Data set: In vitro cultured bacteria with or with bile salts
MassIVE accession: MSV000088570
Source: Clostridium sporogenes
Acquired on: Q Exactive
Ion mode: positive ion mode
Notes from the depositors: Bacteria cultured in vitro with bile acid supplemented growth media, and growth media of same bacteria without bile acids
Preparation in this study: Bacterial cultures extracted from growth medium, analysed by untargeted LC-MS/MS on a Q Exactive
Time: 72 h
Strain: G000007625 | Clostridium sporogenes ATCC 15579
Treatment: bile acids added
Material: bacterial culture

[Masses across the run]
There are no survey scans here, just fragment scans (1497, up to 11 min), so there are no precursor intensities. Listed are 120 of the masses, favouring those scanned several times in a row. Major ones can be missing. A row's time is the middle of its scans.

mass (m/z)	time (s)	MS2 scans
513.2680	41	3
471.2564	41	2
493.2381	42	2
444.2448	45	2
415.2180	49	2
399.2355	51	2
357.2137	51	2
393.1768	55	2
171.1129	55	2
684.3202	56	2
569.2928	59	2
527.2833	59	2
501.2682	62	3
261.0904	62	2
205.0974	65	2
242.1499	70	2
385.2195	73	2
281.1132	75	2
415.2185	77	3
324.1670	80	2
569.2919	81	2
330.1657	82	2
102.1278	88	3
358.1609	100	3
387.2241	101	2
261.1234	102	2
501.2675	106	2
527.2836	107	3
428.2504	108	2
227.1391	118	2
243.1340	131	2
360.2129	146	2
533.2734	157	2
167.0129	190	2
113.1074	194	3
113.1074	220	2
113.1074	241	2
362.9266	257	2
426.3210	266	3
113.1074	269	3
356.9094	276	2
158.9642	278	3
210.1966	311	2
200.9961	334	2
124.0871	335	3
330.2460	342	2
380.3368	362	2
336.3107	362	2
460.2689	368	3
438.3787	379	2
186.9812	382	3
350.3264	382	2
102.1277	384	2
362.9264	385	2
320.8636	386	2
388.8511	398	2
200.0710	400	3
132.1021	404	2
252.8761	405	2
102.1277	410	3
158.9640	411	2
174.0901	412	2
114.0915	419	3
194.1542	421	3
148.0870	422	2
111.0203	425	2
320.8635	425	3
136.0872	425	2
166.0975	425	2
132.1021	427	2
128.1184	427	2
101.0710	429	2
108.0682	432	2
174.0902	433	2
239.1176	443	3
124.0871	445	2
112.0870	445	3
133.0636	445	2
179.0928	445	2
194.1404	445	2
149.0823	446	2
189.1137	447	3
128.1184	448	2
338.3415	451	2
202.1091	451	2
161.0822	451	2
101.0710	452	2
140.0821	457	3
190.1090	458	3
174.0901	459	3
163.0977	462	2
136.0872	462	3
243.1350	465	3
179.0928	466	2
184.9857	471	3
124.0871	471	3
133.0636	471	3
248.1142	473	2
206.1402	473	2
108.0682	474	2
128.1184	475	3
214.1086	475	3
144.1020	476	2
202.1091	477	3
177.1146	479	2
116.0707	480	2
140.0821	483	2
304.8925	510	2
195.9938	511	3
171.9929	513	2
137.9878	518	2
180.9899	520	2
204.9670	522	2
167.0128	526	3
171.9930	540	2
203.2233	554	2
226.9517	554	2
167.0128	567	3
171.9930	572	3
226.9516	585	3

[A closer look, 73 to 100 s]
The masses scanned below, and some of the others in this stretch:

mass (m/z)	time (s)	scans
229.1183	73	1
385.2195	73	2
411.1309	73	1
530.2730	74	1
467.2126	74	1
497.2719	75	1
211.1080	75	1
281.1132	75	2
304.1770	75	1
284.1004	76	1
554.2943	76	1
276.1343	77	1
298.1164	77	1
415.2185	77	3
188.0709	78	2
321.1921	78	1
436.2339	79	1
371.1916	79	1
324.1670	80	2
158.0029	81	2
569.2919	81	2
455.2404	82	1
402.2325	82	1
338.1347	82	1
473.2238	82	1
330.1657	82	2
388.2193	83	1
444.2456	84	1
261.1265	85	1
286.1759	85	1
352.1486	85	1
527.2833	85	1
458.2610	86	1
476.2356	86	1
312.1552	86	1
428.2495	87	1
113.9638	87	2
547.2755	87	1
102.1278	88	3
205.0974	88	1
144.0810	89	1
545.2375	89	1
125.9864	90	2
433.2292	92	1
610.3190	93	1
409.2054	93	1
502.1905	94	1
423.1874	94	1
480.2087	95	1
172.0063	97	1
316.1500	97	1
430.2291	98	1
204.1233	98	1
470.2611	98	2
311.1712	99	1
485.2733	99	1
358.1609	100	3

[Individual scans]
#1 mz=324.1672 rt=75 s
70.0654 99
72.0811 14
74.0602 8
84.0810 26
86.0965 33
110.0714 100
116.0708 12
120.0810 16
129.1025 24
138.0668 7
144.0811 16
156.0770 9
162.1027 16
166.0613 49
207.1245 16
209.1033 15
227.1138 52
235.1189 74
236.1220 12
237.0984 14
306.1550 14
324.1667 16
Tentatively CC(NC(=O)C(Cc1cnc[nH]1)NC(=O)C1CCCN1)C(=O)O or a related isomer (C14H21N5O4, [M+H]+).
Fragment ions:
m/z 70.0654 C4H8N+
m/z 72.0811 C4H10N+
m/z 74.0602 C3H8NO+
m/z 84.0810 C5H10N+
m/z 86.0965 C5H12N+
m/z 110.0714 C5H8N3+
m/z 116.0708 C5H10NO2+
m/z 120.0810 C8H10N+
m/z 129.1025 C6H13N2O+
m/z 138.0668 C6H8N3O+
m/z 144.0811 C10H10N+
m/z 156.0770 C6H10N3O2+
m/z 162.1027 C9H12N3+
m/z 166.0613 C7H8N3O2+
m/z 207.1245 C10H15N4O+
m/z 209.1033 C9H13N4O2+
m/z 227.1138 C9H15N4O3+ loss of C5H7NO
m/z 235.1189 C11H15N4O2+ loss of C3H7NO2
m/z 237.0984 C10H13N4O3+ loss of C4H9NO
m/z 306.1550 C14H20N5O3+ loss of H2O
m/z 324.1667 precursor

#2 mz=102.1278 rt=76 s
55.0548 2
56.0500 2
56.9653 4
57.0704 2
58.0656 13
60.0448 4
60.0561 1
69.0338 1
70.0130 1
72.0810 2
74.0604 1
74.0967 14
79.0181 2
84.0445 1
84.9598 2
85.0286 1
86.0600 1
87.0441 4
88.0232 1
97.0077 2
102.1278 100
Tentatively Triethylamine, CCN(CC)CC (C6H15N, [M+H]+). Likely class: Organonitrogen compounds.
Fragment ions:
m/z 55.0548 C4H7+
m/z 57.0704 C4H9+ loss of C2H7N
m/z 58.0656 C3H8N+ loss of C3H8
m/z 72.0810 C4H10N+ loss of C2H6
m/z 74.0967 C4H12N+ loss of C2H4
m/z 102.1278 precursor
Structure candidates for C6H15N [M+H]+, most likely first:
Triethylamine, CCN(CC)CC (60%)
N,N-dimethylbutylamine, CCCCN(C)C (3%)
none of these (37%)

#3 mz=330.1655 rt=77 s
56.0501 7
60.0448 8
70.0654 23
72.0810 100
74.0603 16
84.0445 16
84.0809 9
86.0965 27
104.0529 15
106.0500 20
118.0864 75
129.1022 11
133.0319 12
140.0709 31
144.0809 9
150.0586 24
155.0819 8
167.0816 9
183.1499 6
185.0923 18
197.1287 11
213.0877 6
Tentative composition C14H24N3O6+.
Fragment ions:
m/z 56.0501 C3H6N+
m/z 60.0448 C2H6NO+
m/z 70.0654 C4H8N+
m/z 72.0810 C4H10N+
m/z 74.0603 C3H8NO+
m/z 84.0445 C4H6NO+
m/z 84.0809 C5H10N+
m/z 86.0965 C5H12N+
m/z 106.0500 C3H8NO3+
m/z 118.0864 C5H12NO2+
m/z 129.1022 C6H13N2O+
m/z 140.0709 C7H10NO2+
m/z 144.0809 C10H10N+
m/z 155.0819 C7H11N2O2+
m/z 167.0816 C8H11N2O2+
m/z 183.1499 C10H19N2O+
m/z 185.0923 C8H13N2O3+
m/z 197.1287 C10H17N2O2+
m/z 213.0877 C9H13N2O4+

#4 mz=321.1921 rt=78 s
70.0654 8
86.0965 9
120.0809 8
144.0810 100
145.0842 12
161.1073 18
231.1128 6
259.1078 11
Tentative composition C16H25N4O3+.
Fragment ions:
m/z 70.0654 C4H8N+
m/z 86.0965 C5H12N+
m/z 120.0809 C8H10N+
m/z 144.0810 C10H10N+
m/z 161.1073 C10H13N2+
m/z 231.1128 C13H15N2O2+ loss of C3H10N2O

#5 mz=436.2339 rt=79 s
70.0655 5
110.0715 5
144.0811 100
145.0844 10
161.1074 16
Tentative composition C24H30N5O3+.
Fragment ions:
m/z 70.0655 C4H8N+
m/z 110.0715 C5H8N3+
m/z 144.0811 C10H10N+
m/z 161.1074 C10H13N2+

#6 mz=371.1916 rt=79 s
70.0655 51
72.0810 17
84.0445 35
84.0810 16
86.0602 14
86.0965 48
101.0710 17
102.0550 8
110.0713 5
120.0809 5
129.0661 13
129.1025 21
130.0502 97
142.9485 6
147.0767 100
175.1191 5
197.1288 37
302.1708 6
Ion C16H27N4O6+, likely [M+H]+ of C16H26N4O6; structure open. Likely class: Carboxylic acids and derivatives.
Fragment ions:
m/z 70.0655 C4H8N+
m/z 72.0810 C4H10N+
m/z 84.0445 C4H6NO+
m/z 84.0810 C5H10N+
m/z 86.0602 C4H8NO+
m/z 86.0965 C5H12N+
m/z 101.0710 C4H9N2O+
m/z 102.0550 C4H8NO2+
m/z 110.0713 C5H8N3+
m/z 120.0809 C8H10N+
m/z 129.0661 C5H9N2O2+
m/z 129.1025 C6H13N2O+
m/z 130.0502 C5H8NO3+
m/z 147.0767 C5H11N2O3+
m/z 175.1191 C6H15N4O2+
m/z 197.1288 C10H17N2O2+
m/z 302.1708 C13H24N3O5+ loss of C3H3NO
Structure candidates for C16H26N4O6 [M+H]+, most likely first:
CC(C)CC(NC(=O)C1CCC(=O)N1)C(=O)NC(CCC(N)=O)C(=O)O (in silico) (7%)
CCC(C)C(NC(=O)C1CCC(=O)N1)C(=O)NC(CCC(N)=O)C(=O)O (in silico) (5%)
none of these (88%)

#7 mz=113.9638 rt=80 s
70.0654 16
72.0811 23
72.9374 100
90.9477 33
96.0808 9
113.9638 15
Likely iron adduct ion: FeC2H4NO+.

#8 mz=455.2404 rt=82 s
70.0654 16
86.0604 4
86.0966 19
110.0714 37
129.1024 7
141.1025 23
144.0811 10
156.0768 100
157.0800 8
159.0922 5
Ion C23H31N6O4+, likely [M+H]+ of C23H30N6O4; structure open.
Fragment ions:
m/z 70.0654 C4H8N+
m/z 86.0604 C4H8NO+
m/z 86.0966 C5H12N+
m/z 110.0714 C5H8N3+
m/z 129.1024 C6H13N2O+
m/z 141.1025 C7H13N2O+
m/z 144.0811 C10H10N+
m/z 156.0768 C6H10N3O2+
m/z 159.0922 C10H11N2+
Structure candidates for C23H30N6O4 [M+H]+, most likely first:
CCC(C)C(N)C(=O)NC(Cc1c[nH]c2ccccc12)C(=O)NC(Cc1cnc[nH]1)C(=O)O (49%)
CC(C)CC(N)C(=O)NC(Cc1c[nH]c2ccccc12)C(=O)NC(Cc1cnc[nH]1)C(=O)O (10%)
none of these (41%)

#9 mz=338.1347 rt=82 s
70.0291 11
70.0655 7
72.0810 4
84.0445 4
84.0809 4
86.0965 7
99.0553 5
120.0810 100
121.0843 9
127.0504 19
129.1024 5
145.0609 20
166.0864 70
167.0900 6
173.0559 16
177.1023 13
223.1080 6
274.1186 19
Tentatively Asp-Gly-Phe, NC(CC(=O)O)C(=O)NCC(=O)NC(Cc1ccccc1)C(=O)O or a related isomer (C15H19N3O6, [M+H]+).
Fragment ions:
m/z 70.0291 C3H4NO+
m/z 70.0655 C4H8N+
m/z 72.0810 C4H10N+
m/z 84.0445 C4H6NO+
m/z 84.0809 C5H10N+
m/z 86.0965 C5H12N+
m/z 99.0553 C4H7N2O+
m/z 120.0810 C8H10N+
m/z 127.0504 C5H7N2O2+
m/z 129.1024 C6H13N2O+
m/z 145.0609 C5H9N2O3+
m/z 166.0864 C9H12NO2+
m/z 173.0559 C6H9N2O4+
m/z 177.1023 C10H13N2O+
m/z 223.1080 C11H15N2O3+
m/z 274.1186 C14H16N3O3+ loss of CH2O2 + H2O

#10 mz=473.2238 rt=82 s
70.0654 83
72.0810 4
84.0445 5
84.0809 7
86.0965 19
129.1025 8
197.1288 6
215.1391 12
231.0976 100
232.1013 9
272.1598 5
Ion C20H33N4O9+, likely [M+H]+ of C20H32N4O9; structure open.
Fragment ions:
m/z 70.0654 C4H8N+
m/z 72.0810 C4H10N+
m/z 84.0445 C4H6NO+
m/z 84.0809 C5H10N+
m/z 86.0965 C5H12N+
m/z 129.1025 C6H13N2O+
m/z 197.1288 C10H17N2O2+
m/z 215.1391 C10H19N2O3+
m/z 231.0976 C9H15N2O5+
m/z 272.1598 C12H22N3O4+
Structure candidates for C20H32N4O9 [M+H]+, most likely first:
CCC(C)C(NC(=O)C(N)CCC(=O)O)C(=O)N1CCCC1C(=O)NC(CC(=O)O)C(=O)O (in silico) (6%)
CC(C)CC(NC(=O)C(N)CCC(=O)O)C(=O)N1CCCC1C(=O)NC(CC(=O)O)C(=O)O (in silico) (4%)
CCC(C)C(N)C(=O)NC(CCC(=O)O)C(=O)N1CCCC1C(=O)NC(CC(=O)O)C(=O)O (in silico) (4%)
none of these (86%)

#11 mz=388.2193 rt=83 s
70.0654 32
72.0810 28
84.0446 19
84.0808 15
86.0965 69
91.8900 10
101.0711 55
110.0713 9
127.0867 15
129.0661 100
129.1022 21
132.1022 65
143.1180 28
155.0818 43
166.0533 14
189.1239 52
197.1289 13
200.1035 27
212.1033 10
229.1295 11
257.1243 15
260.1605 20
Appears at about the same time as scan 6, and together they fit one molecule, C16H26N4O6, as [M+H]+ there and [M+NH4]+ here. The ion is then C16H30N5O6+.
Fragment ions:
m/z 70.0654 C4H8N+
m/z 72.0810 C4H10N+
m/z 84.0446 C4H6NO+
m/z 84.0808 C5H10N+
m/z 86.0965 C5H12N+
m/z 101.0711 C4H9N2O+
m/z 110.0713 C5H8N3+
m/z 127.0867 C6H11N2O+
m/z 129.0661 C5H9N2O2+
m/z 129.1022 C6H13N2O+
m/z 132.1022 C6H14NO2+
m/z 143.1180 C7H15N2O+
m/z 155.0818 C7H11N2O2+
m/z 166.0533 C11H6N2+•
m/z 189.1239 C8H17N2O3+
m/z 197.1289 C10H17N2O2+
m/z 200.1035 C8H14N3O3+
m/z 212.1033 C9H14N3O3+
m/z 229.1295 C9H17N4O3+
m/z 257.1243 C10H17N4O4+
m/z 260.1605 C11H22N3O4+

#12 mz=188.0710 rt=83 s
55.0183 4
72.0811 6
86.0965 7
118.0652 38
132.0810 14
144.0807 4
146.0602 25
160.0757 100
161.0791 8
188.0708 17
Ion formula C11H10NO2+; adduct and structure open.
Fragment ions:
m/z 55.0183 C3H3O+
m/z 118.0652 C8H8N+ loss of C3H2O2
m/z 132.0810 C9H10N+ loss of C2O2
m/z 144.0807 C10H10N+ loss of CO2
m/z 146.0602 C9H8NO+ loss of C2H2O
m/z 160.0757 C10H10NO+ loss of CO
m/z 188.0708 precursor

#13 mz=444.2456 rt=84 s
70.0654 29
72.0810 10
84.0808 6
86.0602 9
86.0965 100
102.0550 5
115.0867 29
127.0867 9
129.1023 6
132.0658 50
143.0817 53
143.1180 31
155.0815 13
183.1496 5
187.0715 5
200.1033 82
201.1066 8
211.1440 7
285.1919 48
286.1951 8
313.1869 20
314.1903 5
Ion C19H34N5O7+, likely [M+H]+ of C19H33N5O7; structure open. A better scan would help confirm this.
Fragment ions:
m/z 70.0654 C4H8N+
m/z 72.0810 C4H10N+
m/z 84.0808 C5H10N+
m/z 86.0602 C4H8NO+
m/z 86.0965 C5H12N+
m/z 102.0550 C4H8NO2+
m/z 115.0867 C5H11N2O+
m/z 127.0867 C6H11N2O+
m/z 129.1023 C6H13N2O+
m/z 132.0658 C5H10NO3+
m/z 143.0817 C6H11N2O2+
m/z 143.1180 C7H15N2O+
m/z 155.0815 C7H11N2O2+
m/z 183.1496 C10H19N2O+
m/z 187.0715 C7H11N2O4+
m/z 200.1033 C8H14N3O3+
m/z 211.1440 C11H19N2O2+
m/z 285.1919 C13H25N4O3+
m/z 313.1869 C14H25N4O4+

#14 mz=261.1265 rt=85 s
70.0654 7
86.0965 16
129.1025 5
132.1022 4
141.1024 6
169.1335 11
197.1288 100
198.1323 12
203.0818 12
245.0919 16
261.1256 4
Ion C11H21N2O3S+, likely [M+H]+ of C11H20N2O3S; structure open. Likely class: Carboxylic acids and derivatives.
Fragment ions:
m/z 70.0654 C4H8N+
m/z 86.0965 C5H12N+
m/z 129.1025 C6H13N2O+
m/z 132.1022 C6H14NO2+
m/z 141.1024 C7H13N2O+
m/z 169.1335 C9H17N2O+ loss of C2H4O2S
m/z 197.1288 C10H17N2O2+ loss of CH4OS
m/z 261.1256 precursor

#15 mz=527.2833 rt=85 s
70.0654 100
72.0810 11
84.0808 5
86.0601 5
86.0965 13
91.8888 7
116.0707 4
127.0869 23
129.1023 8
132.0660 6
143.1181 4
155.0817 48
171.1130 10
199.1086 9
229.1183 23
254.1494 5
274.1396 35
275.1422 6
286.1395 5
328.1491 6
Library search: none. No formula scored well. Small ions: 171.1130 C8H15N2O2+, 155.0817 C7H11N2O2+, 132.0660 C5H10NO3+, 129.1023 C6H13N2O+, 127.0869 C6H11N2O+, 86.0965 C5H12N+, 84.0808 C5H10N+, 72.0810 C4H10N+, 70.0654 C4H8N+.

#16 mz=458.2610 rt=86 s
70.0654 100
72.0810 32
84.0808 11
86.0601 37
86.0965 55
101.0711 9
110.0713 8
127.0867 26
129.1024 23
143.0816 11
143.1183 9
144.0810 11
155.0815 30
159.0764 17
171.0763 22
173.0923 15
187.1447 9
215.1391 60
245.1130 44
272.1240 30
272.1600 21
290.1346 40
Ion C20H36N5O7+, likely [M+H]+ of C20H35N5O7; structure open.
Fragment ions:
m/z 70.0654 C4H8N+
m/z 72.0810 C4H10N+
m/z 84.0808 C5H10N+
m/z 86.0601 C4H8NO+
m/z 86.0965 C5H12N+
m/z 101.0711 C4H9N2O+
m/z 110.0713 C5H8N3+
m/z 127.0867 C6H11N2O+
m/z 129.1024 C6H13N2O+
m/z 143.0816 C6H11N2O2+
m/z 143.1183 C7H15N2O+
m/z 144.0810 C10H10N+
m/z 155.0815 C7H11N2O2+
m/z 159.0764 C6H11N2O3+
m/z 171.0763 C7H11N2O3+
m/z 173.0923 C7H13N2O3+
m/z 187.1447 C9H19N2O2+
m/z 215.1391 C10H19N2O3+
m/z 245.1130 C10H17N2O5+
m/z 272.1240 C11H18N3O5+
m/z 272.1600 C12H22N3O4+
m/z 290.1346 C11H20N3O6+

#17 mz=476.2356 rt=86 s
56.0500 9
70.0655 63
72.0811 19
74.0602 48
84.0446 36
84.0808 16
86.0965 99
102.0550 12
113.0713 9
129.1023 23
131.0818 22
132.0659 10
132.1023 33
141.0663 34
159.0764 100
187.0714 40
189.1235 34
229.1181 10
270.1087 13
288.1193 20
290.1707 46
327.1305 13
Ion C19H34N5O9+, likely [M+H]+ of C19H33N5O9; structure open. A better scan would help confirm this.
Fragment ions:
m/z 56.0500 C3H6N+
m/z 70.0655 C4H8N+
m/z 72.0811 C4H10N+
m/z 74.0602 C3H8NO+
m/z 84.0446 C4H6NO+
m/z 84.0808 C5H10N+
m/z 86.0965 C5H12N+
m/z 102.0550 C4H8NO2+
m/z 113.0713 C5H9N2O+
m/z 129.1023 C6H13N2O+
m/z 131.0818 C5H11N2O2+
m/z 132.0659 C5H10NO3+
m/z 132.1023 C6H14NO2+
m/z 141.0663 C6H9N2O2+
m/z 159.0764 C6H11N2O3+
m/z 187.0714 C7H11N2O4+
m/z 189.1235 C8H17N2O3+
m/z 229.1181 C10H17N2O4+
m/z 270.1087 C11H16N3O5+
m/z 288.1193 C11H18N3O6+
m/z 290.1707 C12H24N3O5+
m/z 327.1305 C13H19N4O6+

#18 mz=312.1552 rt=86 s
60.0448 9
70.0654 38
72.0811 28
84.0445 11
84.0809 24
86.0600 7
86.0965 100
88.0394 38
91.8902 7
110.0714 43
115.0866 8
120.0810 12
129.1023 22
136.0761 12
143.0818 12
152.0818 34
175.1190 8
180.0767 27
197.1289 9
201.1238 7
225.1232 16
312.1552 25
Tentative composition C14H22N3O5+.
Fragment ions:
m/z 60.0448 C2H6NO+
m/z 70.0654 C4H8N+
m/z 72.0811 C4H10N+
m/z 84.0445 C4H6NO+
m/z 84.0809 C5H10N+
m/z 86.0600 C4H8NO+
m/z 86.0965 C5H12N+
m/z 88.0394 C3H6NO2+
m/z 110.0714 C5H8N3+
m/z 115.0866 C5H11N2O+
m/z 120.0810 C8H10N+
m/z 129.1023 C6H13N2O+
m/z 136.0761 C8H10NO+
m/z 143.0818 C6H11N2O2+
m/z 152.0818 C7H10N3O+
m/z 180.0767 C8H10N3O2+
m/z 197.1289 C10H17N2O2+
m/z 201.1238 C9H17N2O3+
m/z 225.1232 C11H17N2O3+ loss of C3H5NO2
m/z 312.1552 precursor

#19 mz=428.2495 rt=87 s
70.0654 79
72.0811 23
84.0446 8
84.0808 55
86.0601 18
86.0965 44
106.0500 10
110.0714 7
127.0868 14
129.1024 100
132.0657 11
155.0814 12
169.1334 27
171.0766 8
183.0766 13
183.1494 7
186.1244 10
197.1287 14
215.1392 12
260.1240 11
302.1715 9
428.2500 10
Tentative composition C19H34N5O6+.
Fragment ions:
m/z 70.0654 C4H8N+
m/z 72.0811 C4H10N+
m/z 84.0446 C4H6NO+
m/z 84.0808 C5H10N+
m/z 86.0601 C4H8NO+
m/z 86.0965 C5H12N+
m/z 106.0500 C3H8NO3+
m/z 110.0714 C5H8N3+
m/z 127.0868 C6H11N2O+
m/z 129.1024 C6H13N2O+
m/z 132.0657 C5H10NO3+
m/z 155.0814 C7H11N2O2+
m/z 169.1334 C9H17N2O+
m/z 171.0766 C7H11N2O3+
m/z 183.0766 C8H11N2O3+
m/z 183.1494 C10H19N2O+
m/z 186.1244 C8H16N3O2+
m/z 197.1287 C10H17N2O2+
m/z 215.1392 C10H19N2O3+
m/z 260.1240 C10H18N3O5+
m/z 302.1715 C13H24N3O5+
m/z 428.2500 precursor
Structure candidates for C19H33N5O6 [M+H]+, most likely first:
CC(C)C(NC(=O)CNC(=O)C(NC(=O)CNC(=O)C1CCCN1)C(C)C)C(=O)O (15%)
none of these (85%)

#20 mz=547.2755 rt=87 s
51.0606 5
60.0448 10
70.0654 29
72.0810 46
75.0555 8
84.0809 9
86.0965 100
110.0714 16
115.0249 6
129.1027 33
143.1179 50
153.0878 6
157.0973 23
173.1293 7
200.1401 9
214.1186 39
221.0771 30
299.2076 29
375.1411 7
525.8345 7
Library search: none. No formula scored well. Small ions: 157.0973 C7H13N2O2+, 143.1179 C7H15N2O+, 129.1027 C6H13N2O+, 110.0714 C5H8N3+, 86.0965 C5H12N+, 84.0809 C5H10N+, 75.0555 C2H7N2O+, 72.0810 C4H10N+, 70.0654 C4H8N+, 60.0448 C2H6NO+.

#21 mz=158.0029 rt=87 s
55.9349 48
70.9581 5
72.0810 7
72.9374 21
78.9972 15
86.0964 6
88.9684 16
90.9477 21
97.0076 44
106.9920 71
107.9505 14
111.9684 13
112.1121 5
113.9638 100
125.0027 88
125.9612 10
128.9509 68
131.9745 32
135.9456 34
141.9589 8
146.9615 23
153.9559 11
Reads as inorganic or metal-containing ion. A better scan would help confirm this.

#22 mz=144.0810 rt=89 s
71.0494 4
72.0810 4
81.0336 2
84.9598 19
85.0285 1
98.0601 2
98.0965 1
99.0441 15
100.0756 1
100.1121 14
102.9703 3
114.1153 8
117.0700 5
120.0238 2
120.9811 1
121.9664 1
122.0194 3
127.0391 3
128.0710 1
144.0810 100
Tentative composition C10H10N+. This spectrum alone may not be enough to confirm it.

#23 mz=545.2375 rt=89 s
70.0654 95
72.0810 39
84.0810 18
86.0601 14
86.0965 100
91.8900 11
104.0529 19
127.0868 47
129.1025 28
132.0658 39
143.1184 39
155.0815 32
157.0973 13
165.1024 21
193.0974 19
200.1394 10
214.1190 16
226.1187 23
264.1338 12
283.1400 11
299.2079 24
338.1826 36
Tentative composition C25H33N6O8+. A better scan would help confirm this.
Fragment ions:
m/z 70.0654 C4H8N+
m/z 72.0810 C4H10N+
m/z 84.0810 C5H10N+
m/z 86.0601 C4H8NO+
m/z 86.0965 C5H12N+
m/z 127.0868 C6H11N2O+
m/z 129.1025 C6H13N2O+
m/z 132.0658 C5H10NO3+
m/z 143.1184 C7H15N2O+
m/z 155.0815 C7H11N2O2+
m/z 157.0973 C7H13N2O2+
m/z 165.1024 C9H13N2O+
m/z 193.0974 C10H13N2O2+
m/z 200.1394 C9H18N3O2+
m/z 214.1190 C9H16N3O3+
m/z 226.1187 C10H16N3O3+
m/z 264.1338 C13H18N3O3+
m/z 299.2079 C14H27N4O3+
Structure candidates for C25H32N6O8 [M+H]+, most likely first:
NC(=O)CCC(NC(=O)C(CC(=O)O)NC(=O)C(Cc1c[nH]c2ccccc12)NC(=O)C1CCCN1)C(=O)O (in silico) (12%)
none of these (88%)

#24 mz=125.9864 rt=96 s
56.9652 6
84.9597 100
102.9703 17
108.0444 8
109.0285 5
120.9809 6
Likely calcium adduct ion: CaC3H4NO2+.

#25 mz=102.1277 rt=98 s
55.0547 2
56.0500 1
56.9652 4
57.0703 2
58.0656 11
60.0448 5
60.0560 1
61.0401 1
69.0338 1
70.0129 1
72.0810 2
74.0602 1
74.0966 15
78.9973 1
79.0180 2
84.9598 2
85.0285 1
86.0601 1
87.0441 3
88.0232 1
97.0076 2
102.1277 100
Ion C6H16N+, likely [M+H]+ of C6H15N; structure open. Likely class: Organonitrogen compounds.
Fragment ions:
m/z 55.0547 C4H7+
m/z 57.0703 C4H9+ loss of C2H7N
m/z 58.0656 C3H8N+ loss of C3H8
m/z 72.0810 C4H10N+ loss of C2H6
m/z 74.0966 C4H12N+ loss of C2H4
m/z 102.1277 precursor
Structure candidates for C6H15N [M+H]+, most likely first:
Triethylamine, CCN(CC)CC (43%)
none of these (57%)

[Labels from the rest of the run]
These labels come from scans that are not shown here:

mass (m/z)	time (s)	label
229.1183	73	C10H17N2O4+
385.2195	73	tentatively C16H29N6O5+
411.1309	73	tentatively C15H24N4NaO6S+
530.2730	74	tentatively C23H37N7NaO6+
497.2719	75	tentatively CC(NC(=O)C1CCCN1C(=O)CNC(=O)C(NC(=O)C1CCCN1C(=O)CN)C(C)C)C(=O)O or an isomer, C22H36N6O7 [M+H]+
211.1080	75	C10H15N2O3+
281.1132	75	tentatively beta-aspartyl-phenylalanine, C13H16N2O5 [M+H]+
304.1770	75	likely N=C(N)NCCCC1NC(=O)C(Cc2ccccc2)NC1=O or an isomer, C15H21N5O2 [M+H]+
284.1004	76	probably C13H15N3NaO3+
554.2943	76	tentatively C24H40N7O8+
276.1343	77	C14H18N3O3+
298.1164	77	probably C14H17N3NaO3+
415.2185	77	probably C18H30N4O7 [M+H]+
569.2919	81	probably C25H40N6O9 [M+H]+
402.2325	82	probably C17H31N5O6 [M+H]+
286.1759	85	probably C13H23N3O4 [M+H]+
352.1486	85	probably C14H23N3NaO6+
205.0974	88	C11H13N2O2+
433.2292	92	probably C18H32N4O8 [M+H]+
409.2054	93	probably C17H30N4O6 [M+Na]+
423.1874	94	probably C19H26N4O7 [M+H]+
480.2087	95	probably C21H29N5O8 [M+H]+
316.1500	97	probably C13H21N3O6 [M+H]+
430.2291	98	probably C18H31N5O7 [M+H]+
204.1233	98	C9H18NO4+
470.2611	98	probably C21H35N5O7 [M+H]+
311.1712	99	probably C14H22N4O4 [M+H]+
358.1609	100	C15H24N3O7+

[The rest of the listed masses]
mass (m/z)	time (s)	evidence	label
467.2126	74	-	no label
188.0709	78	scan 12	C11H10NO2+
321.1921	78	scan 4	tentatively C16H25N4O3+
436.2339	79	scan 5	tentatively C24H30N5O3+
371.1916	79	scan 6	probably C16H26N4O6 [M+H]+
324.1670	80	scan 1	tentatively CC(NC(=O)C(Cc1cnc[nH]1)NC(=O)C1CCCN1)C(=O)O or an isomer, C14H21N5O4 [M+H]+
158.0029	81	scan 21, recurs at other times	probably an inorganic or metal-containing ion (perhaps background, or a peak's tail)
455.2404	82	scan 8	probably C23H30N6O4 [M+H]+
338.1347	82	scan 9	tentatively Asp-Gly-Phe or an isomer, C15H19N3O6 [M+H]+
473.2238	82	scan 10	probably C20H32N4O9 [M+H]+
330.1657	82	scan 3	tentatively C14H24N3O6+
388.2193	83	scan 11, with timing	probably [M+NH4]+ of the molecule that gives 371.1916 (C16H26N4O6)
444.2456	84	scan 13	probably C19H33N5O7 [M+H]+
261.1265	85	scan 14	probably C11H20N2O3S [M+H]+
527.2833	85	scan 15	no label
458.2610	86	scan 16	probably C20H35N5O7 [M+H]+
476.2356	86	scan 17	probably C19H33N5O9 [M+H]+
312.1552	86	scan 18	tentatively C14H22N3O5+
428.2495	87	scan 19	tentatively C19H34N5O6+
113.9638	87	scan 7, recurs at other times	probably an iron adduct ion (perhaps background, or a peak's tail)
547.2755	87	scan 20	no label
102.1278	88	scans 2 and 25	tentatively Triethylamine, C6H15N [M+H]+, usually a lab contaminant
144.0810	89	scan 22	tentatively C10H10N+
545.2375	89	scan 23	tentatively C25H33N6O8+
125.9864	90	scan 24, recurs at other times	probably a calcium adduct ion (perhaps background, or a peak's tail)
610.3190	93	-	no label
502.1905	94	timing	probably [M+Na]+ of the molecule that gives 480.2087 (C21H29N5O8)
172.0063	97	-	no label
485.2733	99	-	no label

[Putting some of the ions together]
- At 79 s, 2 masses probably come from one molecule, C16H26N4O6: 371.1916 [M+H]+ and 388.2193 [M+NH4]+.
- At 95 s, 2 masses probably come from one molecule, C21H29N5O8: 480.2087 [M+H]+ and 502.1905 [M+Na]+.